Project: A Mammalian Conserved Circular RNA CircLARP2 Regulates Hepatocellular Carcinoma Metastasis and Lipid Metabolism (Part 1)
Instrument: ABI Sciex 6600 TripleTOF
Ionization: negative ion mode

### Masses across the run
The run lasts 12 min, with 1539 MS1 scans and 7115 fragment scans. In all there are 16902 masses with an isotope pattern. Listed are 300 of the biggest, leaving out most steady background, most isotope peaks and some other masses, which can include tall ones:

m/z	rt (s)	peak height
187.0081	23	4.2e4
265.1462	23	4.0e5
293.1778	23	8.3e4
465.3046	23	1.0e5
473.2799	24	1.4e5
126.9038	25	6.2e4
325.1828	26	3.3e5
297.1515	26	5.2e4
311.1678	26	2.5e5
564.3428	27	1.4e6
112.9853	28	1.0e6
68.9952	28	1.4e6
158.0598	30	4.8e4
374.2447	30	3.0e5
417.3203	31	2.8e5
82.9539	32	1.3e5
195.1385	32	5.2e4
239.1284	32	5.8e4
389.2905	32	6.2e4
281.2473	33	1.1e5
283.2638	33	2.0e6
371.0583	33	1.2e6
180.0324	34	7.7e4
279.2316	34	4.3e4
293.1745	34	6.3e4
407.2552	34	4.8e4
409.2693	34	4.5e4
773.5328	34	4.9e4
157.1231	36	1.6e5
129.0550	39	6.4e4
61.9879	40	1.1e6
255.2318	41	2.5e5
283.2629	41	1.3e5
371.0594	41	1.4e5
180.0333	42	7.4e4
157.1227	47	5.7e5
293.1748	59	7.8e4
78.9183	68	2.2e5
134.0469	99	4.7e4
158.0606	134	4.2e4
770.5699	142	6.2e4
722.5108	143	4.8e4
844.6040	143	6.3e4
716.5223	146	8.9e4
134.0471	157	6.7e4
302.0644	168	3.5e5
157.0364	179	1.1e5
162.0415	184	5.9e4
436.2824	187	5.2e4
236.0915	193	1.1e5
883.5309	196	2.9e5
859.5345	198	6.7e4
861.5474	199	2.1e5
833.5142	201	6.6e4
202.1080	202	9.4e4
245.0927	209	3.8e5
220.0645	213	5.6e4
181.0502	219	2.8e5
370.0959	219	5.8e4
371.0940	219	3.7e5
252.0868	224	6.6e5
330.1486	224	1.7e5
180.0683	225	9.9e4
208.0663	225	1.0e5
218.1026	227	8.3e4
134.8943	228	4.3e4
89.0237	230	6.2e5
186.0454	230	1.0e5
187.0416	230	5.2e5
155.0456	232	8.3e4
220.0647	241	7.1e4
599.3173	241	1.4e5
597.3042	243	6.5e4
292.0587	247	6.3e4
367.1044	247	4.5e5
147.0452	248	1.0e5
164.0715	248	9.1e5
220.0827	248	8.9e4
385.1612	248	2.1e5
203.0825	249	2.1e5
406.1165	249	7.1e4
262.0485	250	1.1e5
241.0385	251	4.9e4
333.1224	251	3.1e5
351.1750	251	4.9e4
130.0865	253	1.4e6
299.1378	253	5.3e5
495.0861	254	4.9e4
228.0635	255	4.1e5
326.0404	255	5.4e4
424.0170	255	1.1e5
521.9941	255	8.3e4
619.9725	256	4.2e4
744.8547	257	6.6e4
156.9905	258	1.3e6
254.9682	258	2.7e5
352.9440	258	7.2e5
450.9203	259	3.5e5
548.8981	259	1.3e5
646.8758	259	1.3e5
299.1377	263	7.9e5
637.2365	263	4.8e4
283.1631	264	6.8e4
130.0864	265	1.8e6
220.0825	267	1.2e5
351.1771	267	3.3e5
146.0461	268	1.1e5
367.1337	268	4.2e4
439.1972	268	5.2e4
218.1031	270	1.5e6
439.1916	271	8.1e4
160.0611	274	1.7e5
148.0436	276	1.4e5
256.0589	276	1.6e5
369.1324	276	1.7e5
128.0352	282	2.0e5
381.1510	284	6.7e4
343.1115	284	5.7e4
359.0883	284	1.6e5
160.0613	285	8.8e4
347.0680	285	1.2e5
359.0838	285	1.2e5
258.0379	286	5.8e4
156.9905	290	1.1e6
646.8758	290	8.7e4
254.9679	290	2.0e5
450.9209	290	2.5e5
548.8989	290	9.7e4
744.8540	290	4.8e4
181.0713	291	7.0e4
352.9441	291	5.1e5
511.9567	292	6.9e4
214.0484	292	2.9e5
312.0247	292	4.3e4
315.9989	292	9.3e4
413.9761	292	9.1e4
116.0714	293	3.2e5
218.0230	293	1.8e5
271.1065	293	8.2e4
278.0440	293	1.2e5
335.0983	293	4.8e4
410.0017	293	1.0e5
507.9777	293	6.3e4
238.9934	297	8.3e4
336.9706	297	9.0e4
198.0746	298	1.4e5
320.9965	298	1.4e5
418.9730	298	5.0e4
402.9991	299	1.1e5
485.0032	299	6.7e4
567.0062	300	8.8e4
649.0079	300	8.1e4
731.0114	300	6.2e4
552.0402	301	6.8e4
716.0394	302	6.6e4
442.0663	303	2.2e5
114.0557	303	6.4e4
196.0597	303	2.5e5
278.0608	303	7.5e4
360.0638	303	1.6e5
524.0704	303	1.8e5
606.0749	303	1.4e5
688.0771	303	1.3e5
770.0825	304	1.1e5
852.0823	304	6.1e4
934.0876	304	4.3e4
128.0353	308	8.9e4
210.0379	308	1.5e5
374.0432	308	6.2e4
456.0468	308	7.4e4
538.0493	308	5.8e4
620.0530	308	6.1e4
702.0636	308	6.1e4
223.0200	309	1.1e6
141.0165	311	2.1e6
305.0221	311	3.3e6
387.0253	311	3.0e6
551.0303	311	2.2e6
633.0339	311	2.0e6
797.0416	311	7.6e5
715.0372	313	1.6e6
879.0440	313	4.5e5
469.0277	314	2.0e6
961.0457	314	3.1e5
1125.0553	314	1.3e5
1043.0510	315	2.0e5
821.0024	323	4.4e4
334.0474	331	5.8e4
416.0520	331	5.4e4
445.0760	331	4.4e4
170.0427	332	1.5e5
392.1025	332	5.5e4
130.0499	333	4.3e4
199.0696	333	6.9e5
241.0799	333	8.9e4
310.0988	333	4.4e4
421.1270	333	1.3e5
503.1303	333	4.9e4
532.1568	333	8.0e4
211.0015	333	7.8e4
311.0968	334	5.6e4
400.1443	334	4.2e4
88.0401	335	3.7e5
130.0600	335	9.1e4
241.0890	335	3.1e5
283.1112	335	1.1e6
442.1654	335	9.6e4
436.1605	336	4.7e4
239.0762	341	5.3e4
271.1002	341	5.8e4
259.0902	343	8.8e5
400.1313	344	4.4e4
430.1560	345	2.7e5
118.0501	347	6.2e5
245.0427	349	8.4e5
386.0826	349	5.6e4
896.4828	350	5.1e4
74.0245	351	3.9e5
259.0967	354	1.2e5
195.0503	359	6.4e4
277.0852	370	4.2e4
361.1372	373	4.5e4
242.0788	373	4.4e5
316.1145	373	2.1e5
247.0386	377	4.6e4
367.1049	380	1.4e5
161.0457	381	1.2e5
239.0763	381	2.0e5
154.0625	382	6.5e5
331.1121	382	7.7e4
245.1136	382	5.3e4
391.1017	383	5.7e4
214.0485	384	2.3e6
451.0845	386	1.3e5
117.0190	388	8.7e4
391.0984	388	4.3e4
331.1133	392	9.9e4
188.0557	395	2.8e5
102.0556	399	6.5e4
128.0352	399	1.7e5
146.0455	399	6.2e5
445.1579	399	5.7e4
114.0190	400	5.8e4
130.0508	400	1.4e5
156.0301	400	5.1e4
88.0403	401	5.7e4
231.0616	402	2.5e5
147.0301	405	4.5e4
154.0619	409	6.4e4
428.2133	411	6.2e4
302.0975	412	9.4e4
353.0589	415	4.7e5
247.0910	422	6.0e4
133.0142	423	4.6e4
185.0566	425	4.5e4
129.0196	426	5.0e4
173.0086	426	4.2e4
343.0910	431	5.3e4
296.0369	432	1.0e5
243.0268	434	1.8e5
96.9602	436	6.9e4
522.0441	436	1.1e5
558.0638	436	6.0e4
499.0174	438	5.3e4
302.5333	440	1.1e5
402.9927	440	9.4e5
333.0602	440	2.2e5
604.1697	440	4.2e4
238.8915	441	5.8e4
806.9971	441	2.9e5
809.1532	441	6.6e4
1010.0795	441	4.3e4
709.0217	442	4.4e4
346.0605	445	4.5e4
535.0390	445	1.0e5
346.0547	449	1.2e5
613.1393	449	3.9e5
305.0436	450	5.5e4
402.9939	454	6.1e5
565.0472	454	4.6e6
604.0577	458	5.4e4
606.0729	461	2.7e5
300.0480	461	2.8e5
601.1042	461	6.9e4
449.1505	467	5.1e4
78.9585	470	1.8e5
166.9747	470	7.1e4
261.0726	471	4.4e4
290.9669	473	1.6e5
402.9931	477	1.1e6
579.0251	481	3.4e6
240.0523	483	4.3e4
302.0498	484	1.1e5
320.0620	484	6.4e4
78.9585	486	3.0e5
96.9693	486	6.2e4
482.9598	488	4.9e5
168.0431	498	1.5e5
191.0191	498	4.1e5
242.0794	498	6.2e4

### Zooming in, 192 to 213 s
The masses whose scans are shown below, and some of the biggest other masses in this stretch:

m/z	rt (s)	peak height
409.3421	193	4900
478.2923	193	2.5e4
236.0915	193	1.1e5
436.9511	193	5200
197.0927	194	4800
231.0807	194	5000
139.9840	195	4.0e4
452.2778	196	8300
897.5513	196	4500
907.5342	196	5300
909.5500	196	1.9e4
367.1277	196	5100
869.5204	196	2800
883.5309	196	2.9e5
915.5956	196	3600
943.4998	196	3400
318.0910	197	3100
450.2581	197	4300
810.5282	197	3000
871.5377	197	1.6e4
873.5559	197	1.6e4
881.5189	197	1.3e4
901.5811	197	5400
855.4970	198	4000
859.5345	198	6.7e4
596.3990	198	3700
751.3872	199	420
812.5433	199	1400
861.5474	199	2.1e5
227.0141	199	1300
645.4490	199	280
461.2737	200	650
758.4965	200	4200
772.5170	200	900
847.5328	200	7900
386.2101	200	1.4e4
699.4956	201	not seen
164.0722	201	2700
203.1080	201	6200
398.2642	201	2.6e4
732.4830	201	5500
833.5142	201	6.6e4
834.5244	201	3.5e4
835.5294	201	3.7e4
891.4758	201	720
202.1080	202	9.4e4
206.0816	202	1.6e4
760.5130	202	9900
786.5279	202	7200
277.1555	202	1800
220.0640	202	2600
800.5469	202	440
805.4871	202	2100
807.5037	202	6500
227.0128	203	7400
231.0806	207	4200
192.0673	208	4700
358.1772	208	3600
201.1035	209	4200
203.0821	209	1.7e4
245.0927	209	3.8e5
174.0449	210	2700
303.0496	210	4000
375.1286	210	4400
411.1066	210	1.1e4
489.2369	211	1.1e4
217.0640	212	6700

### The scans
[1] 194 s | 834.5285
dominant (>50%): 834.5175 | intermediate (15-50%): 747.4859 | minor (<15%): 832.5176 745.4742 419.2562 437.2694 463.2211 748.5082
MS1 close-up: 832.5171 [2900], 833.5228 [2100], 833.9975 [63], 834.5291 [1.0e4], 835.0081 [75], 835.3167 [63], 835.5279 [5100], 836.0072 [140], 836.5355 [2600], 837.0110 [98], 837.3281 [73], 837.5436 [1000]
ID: Ion formula C46H77NO10P-; adduct and structure open.

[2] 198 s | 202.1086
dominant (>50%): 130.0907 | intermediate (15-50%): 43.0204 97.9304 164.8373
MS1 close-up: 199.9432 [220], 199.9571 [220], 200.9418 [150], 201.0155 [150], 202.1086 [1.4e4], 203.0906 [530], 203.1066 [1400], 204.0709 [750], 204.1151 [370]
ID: Ion formula C9H16NO4-; adduct and structure open. This scan alone may not settle the call. Some main peaks are unassigned, so the spectrum may be mixed.

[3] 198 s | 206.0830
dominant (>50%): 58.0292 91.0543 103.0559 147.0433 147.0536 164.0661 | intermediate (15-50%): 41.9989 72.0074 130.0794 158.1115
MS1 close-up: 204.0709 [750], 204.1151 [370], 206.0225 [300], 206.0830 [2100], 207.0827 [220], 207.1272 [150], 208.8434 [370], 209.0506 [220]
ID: Ion formula C11H12NO3-; adduct and structure open. Confidence 1.00. Likely class: Carboxylic acids and derivatives.
Fragment ions: 41.9989 CNO-; 58.0292 C2H4NO-; 91.0543 C7H7-; 103.0559 C8H7-

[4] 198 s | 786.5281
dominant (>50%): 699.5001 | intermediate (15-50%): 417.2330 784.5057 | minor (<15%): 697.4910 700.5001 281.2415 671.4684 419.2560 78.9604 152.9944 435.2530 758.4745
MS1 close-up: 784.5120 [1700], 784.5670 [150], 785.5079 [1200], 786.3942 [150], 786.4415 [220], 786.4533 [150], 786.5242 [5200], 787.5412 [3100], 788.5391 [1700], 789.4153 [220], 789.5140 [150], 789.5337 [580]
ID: Likely formula C42H78NO10P ([M-H]-, ion C42H77NO10P-). Confidence 0.84.
Fragment ions: 435.2530 C21H40O7P-

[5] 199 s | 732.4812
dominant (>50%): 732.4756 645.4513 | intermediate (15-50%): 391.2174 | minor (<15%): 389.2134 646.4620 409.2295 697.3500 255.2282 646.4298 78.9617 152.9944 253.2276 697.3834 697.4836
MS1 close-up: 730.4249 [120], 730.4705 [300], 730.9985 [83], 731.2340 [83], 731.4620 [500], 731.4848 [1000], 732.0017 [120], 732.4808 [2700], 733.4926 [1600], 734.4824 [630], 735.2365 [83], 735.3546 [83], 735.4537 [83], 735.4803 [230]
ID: Likely formula C38H72NO10P ([M-H]-, ion C38H71NO10P-). Confidence 0.95.
Fragment ions: 389.2134 C26H29O3-; 645.4513 C35H66O8P- (C3H5NO2 lost); 732.4756 C38H71NO10P- (precursor)

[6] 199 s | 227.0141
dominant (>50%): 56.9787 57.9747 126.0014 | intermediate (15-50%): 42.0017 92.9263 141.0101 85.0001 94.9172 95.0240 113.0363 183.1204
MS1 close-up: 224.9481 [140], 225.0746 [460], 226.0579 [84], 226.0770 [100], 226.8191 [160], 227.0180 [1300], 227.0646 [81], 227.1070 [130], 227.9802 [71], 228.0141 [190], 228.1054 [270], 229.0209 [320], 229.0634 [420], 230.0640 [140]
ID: Ion formula probably C8H7N2O4S-. This scan alone may not settle the call.

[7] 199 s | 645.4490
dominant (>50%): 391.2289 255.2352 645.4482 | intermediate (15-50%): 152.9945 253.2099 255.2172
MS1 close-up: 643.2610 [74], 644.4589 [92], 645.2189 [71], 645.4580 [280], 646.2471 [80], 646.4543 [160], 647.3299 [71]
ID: Ion formula C35H66O8P-; adduct and structure open. Confidence 0.99. Likely class: Glycerophospholipids.
Fragment ions: 152.9945 C3H6O5P-; 391.2289 C19H36O6P-; 645.4482 C35H66O8P- (precursor)

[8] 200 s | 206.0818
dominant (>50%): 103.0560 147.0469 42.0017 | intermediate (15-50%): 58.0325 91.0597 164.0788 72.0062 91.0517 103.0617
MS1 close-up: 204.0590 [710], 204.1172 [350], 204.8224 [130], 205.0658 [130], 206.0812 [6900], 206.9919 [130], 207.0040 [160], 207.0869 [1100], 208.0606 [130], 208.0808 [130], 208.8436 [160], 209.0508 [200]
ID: Ion formula C11H12NO3-; adduct and structure open. Some main peaks are unassigned, so the spectrum may be mixed.

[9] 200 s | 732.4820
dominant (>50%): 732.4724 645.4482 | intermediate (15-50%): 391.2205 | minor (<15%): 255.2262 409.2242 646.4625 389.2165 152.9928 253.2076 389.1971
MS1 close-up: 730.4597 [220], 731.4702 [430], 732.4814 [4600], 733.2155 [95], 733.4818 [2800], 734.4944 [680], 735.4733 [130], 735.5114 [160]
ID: Tentative formulas, best first: C38H71NO10P- 0.62. The first would be C38H72NO10P as [M-H]-. Under C38H71NO10P-: fragments: 645.4482 C35H66O8P-, 409.2242 C22H33O7-. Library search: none. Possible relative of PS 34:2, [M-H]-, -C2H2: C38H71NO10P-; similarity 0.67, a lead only.

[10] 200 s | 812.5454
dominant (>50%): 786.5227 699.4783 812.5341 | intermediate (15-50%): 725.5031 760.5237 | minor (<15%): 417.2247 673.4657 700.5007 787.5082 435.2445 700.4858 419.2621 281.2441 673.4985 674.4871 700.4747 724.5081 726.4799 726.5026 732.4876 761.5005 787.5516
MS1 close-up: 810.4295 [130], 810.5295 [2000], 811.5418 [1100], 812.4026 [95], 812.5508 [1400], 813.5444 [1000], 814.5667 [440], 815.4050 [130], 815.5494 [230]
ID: A weak lead: PS 38:3, C44H80NO10P, [M-H]-. Confidence 0.58.
Fragment ions: 726.5026 C40H73NO8P- (C4H6O2 lost); 732.4876 C38H71NO10P- (C6H8 lost); 786.5227 C42H77NO10P- (C2H2 lost)

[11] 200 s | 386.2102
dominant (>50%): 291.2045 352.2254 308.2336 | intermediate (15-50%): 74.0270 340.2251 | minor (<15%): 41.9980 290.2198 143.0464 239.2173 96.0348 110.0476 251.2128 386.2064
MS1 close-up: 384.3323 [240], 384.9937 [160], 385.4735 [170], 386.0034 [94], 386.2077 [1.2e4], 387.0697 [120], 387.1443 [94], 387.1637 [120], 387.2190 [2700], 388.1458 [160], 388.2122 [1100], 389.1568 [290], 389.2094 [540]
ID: Likely formula C18H33N3O4S ([M-H]-, ion C18H32N3O4S-). This scan alone may not settle the call. Confidence 0.82.
Fragment ions: 41.9980 CNO-; 143.0464 C5H7N2O3-; 251.2128 C15H27N2O-; 308.2336 C17H30N3O2- (CH2O2S lost); 340.2251 C17H30N3O4- (CH2S lost); 352.2254 C18H30N3O4- (H2S lost)

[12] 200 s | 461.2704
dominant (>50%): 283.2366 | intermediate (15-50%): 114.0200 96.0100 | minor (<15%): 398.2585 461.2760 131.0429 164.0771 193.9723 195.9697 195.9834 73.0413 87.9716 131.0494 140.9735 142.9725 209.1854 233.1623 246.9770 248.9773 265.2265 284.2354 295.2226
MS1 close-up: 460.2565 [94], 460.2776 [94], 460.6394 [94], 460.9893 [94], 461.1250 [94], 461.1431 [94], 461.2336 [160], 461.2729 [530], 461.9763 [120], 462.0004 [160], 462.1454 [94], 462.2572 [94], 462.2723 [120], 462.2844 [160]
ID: Small ions: 114.0200 C4H4NO3-, 96.0100 C4H2NO2-. No confident formula. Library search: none. The spectrum may be mixed.

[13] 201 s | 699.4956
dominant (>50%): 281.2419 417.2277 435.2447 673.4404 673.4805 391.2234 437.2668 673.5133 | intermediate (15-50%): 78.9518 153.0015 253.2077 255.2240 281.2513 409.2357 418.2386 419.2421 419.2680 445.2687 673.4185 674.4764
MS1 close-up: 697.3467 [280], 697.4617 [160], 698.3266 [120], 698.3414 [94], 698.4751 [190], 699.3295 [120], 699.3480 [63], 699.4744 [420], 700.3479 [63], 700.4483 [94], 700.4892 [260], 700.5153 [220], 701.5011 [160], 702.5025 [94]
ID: Likely formula C39H73O8P ([M-H]-, ion C39H72O8P-).

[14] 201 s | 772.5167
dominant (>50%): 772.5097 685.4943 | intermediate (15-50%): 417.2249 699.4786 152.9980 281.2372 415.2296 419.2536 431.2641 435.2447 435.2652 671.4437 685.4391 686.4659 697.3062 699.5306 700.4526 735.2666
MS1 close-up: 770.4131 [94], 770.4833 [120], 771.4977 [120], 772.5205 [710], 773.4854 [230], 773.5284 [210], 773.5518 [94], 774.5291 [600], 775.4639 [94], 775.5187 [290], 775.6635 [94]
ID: Ion formula probably C41H75NO10P-. This scan alone may not settle the call. Confidence 0.72.
Fragment ions: 415.2296 C28H31O3-; 435.2652 C25H40O4P-; 671.4437 C40H64O6P-; 700.4526 C37H67NO9P- (C4H8O lost); 772.5097 C41H75NO10P- (precursor)

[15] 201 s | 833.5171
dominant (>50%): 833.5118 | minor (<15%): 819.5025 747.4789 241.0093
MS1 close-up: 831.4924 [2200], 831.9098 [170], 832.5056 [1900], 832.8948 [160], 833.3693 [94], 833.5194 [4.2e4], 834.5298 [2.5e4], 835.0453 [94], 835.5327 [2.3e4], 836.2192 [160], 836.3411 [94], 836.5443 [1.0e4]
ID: Probably PI 34:2, C43H79O13P, as [M-H]-. Confidence 0.81.
Fragment ions: 747.4789 C39H72O11P- (C4H6O2 lost); 819.5025 C42H76O13P- (CH2 lost); 833.5118 C43H78O13P- (precursor)

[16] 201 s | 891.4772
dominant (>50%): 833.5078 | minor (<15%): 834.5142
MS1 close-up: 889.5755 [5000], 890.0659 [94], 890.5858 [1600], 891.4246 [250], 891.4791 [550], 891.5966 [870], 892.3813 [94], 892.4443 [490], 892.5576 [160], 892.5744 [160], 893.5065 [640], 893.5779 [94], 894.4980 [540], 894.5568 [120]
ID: Ion formula probably C45H77ClO13P-. This ion alone may not settle the call. Some main peaks are unassigned, so the spectrum may be mixed. The spectrum may be mixed.

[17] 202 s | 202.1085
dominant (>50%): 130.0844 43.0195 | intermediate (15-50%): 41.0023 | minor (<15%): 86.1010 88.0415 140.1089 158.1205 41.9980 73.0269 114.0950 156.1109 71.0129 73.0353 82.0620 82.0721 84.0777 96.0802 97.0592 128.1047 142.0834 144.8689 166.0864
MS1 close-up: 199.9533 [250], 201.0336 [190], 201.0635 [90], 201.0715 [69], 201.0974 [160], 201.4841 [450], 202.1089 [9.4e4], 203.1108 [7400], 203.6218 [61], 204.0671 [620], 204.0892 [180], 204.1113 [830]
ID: Likely formula C9H17NO4 ([M-H]-, ion C9H16NO4-). Confidence 0.97.
Fragment ions: 41.0023 C2HO-; 41.9980 CNO-; 43.0195 C2H3O-; 71.0129 C3H3O2-; 88.0415 C3H6NO2-; 140.1089 C8H14NO- (CH2O3 lost); 166.0864 C9H12NO2- (2 H2O lost)

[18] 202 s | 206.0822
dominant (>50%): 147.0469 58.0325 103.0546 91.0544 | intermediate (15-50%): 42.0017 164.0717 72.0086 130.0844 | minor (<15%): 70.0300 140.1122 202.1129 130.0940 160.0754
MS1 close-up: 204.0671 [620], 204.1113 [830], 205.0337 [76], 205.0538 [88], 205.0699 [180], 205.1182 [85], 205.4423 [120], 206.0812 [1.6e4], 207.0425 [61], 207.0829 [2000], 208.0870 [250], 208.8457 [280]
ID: Ion formula C11H12NO3-; adduct and structure open. This scan alone may not settle the call. Some main peaks are unassigned, so the spectrum may be mixed.

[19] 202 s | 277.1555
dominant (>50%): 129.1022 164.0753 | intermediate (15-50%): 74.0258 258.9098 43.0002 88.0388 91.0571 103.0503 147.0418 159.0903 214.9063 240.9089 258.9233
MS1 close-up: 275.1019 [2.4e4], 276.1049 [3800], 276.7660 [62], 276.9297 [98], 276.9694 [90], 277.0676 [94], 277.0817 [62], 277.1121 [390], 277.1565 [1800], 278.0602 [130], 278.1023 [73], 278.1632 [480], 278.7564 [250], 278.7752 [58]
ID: Tentatively H-Ile-Phe, CCC(C)C(N)C(=O)NC(Cc1ccccc1)C(=O)O or a related isomer (C15H22N2O3, [M-H]-). Some main peaks are unassigned, so the spectrum may be mixed.

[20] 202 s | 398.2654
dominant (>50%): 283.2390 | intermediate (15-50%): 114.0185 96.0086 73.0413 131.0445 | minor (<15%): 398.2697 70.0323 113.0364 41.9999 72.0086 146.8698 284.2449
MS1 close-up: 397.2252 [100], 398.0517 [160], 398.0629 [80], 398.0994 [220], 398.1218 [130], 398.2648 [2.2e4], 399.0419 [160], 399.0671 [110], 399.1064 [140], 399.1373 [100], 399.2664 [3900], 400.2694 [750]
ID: Ion formula C20H36N3O5-; adduct and structure open. Confidence 1.00.
Fragment ions: 41.9999 CNO-; 72.0086 C2H2NO2-; 73.0413 C2H5N2O-; 96.0086 C4H2NO2-; 113.0364 C4H5N2O2-; 114.0185 C4H4NO3-; 283.2390 C16H31N2O2-; 398.2697 C20H36N3O5- (precursor)

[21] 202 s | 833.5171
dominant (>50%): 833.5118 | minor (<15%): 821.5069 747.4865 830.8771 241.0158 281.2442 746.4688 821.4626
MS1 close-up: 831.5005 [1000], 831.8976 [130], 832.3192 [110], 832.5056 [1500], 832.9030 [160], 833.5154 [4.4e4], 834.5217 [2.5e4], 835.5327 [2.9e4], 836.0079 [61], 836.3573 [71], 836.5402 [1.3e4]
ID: Ion formula probably C43H78O13P-.

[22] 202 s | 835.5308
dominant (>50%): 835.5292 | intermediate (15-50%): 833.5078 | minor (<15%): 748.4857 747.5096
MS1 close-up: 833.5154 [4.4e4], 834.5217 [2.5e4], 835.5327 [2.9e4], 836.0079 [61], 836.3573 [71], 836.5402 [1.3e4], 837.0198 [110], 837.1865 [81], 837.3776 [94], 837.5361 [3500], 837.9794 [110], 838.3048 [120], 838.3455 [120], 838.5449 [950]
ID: Ion formula probably C43H80O13P-. This scan alone may not settle the call.

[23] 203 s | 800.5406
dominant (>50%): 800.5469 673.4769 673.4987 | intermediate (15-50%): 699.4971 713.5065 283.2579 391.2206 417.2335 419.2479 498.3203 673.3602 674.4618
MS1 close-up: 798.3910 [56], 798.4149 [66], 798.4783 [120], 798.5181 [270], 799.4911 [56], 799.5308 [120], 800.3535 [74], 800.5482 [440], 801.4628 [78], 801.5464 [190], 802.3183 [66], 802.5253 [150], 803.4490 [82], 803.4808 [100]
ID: Ion formula probably C43H79NO10P-. This scan alone may not settle the call. Confidence 0.78.
Fragment ions: 498.3203 C23H49NO8P-; 699.4971 C39H72O8P-; 800.5469 C43H79NO10P- (precursor)

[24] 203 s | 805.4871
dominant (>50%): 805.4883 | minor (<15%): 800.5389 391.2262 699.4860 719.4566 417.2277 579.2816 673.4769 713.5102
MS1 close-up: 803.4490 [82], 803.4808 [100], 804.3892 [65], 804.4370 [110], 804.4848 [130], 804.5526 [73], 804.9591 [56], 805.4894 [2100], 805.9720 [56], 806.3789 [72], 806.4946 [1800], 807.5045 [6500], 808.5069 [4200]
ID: Ion formula probably C41H74O13P-. This scan alone may not settle the call.

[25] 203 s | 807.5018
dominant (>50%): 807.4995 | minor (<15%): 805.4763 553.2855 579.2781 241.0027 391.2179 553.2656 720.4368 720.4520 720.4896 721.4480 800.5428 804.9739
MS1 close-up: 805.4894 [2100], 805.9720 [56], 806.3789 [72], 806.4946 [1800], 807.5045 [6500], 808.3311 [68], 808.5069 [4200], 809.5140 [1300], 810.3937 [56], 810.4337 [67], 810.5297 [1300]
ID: Ion formula probably C41H76O13P-. This scan alone may not settle the call.

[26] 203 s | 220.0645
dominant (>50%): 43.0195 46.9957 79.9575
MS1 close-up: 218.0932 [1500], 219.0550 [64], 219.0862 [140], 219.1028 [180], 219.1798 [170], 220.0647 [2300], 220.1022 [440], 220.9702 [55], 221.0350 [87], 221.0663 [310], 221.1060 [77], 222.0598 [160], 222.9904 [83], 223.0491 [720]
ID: [M-H]- of C8H15NO4S; best candidate, uncertain: N-lactoyl-Methionine, CSCCC(NC(=O)C(C)O)C(=O)O. This scan alone may not settle the call. Confidence 0.61.
Fragment ions: 43.0195 C2H3O-; 46.9957 CH3S-
Possible structures for C8H15NO4S [M-H]- (probability): N-lactoyl-Methionine, CSCCC(NC(=O)C(C)O)C(=O)O 61%; not listed 39%

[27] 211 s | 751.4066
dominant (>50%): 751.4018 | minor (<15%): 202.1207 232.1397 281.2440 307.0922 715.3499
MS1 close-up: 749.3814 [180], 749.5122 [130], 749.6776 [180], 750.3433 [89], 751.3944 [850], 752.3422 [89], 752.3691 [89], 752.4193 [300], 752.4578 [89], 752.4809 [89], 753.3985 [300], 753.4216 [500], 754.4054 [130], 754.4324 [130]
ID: A weak lead: PI 27:2;O, C36H65O14P, [M-H]-.

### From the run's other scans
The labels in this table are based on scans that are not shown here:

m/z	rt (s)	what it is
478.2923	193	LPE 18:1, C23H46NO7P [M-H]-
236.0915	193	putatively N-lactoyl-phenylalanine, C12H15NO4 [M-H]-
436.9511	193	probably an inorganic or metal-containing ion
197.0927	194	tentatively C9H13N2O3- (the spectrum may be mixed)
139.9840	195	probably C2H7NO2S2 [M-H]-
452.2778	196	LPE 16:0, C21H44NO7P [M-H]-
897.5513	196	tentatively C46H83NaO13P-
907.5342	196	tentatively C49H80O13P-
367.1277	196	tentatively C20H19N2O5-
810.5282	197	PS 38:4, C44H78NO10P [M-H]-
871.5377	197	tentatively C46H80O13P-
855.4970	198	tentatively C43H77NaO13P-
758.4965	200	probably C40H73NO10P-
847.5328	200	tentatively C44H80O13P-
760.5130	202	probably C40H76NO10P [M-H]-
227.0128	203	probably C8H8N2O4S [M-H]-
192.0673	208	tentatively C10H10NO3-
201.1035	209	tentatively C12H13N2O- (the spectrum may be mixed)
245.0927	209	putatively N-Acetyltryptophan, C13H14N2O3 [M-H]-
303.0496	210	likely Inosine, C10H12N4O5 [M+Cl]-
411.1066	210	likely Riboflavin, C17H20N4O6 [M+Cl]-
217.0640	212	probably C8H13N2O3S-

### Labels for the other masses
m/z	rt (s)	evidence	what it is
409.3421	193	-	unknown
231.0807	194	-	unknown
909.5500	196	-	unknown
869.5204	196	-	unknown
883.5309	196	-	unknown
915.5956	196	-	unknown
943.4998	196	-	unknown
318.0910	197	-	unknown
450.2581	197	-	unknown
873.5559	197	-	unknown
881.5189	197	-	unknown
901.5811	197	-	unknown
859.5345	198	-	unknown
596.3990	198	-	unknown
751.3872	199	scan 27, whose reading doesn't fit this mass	unknown
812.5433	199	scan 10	tentatively PS 38:3, C44H80NO10P [M-H]-
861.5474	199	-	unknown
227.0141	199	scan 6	tentatively C8H7N2O4S-
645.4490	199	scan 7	C35H66O8P-
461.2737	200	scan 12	unknown
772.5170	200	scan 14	tentatively C41H75NO10P-
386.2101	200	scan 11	probably C18H33N3O4S [M-H]-
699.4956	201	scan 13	probably C39H73O8P [M-H]- (not in the survey scan, so doubtful)
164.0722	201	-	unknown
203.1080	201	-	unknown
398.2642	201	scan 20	C20H36N3O5-
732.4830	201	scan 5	probably C38H72NO10P [M-H]-
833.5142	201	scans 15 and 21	likely PI 34:2, C43H79O13P [M-H]-
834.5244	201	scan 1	probably C46H77NO10P-
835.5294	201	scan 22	tentatively C43H80O13P-
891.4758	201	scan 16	tentatively C45H77ClO13P- (the spectrum may be mixed)
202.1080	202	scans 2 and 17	probably C9H17NO4 [M-H]-
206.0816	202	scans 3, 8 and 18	C11H12NO3-
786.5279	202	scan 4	probably C42H78NO10P [M-H]-
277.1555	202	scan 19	tentatively H-Ile-Phe or an isomer, C15H22N2O3 [M-H]- (the spectrum may be mixed)
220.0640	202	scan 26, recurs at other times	tentatively N-lactoyl-Methionine, C8H15NO4S [M-H]- (perhaps background, or a peak's tail)
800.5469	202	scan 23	tentatively C43H79NO10P-
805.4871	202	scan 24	tentatively C41H74O13P-
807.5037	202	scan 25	tentatively C41H76O13P-
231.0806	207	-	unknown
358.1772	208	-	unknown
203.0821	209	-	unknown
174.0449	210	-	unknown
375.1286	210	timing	probably [M-H]- of the molecule that gives 411.1066 (likely Riboflavin)
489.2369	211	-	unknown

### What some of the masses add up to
- At 210 s, 2 masses probably come from one molecule, likely Riboflavin (C17H20N4O6): 411.1066 [M+Cl]- and 375.1286 [M-H]-.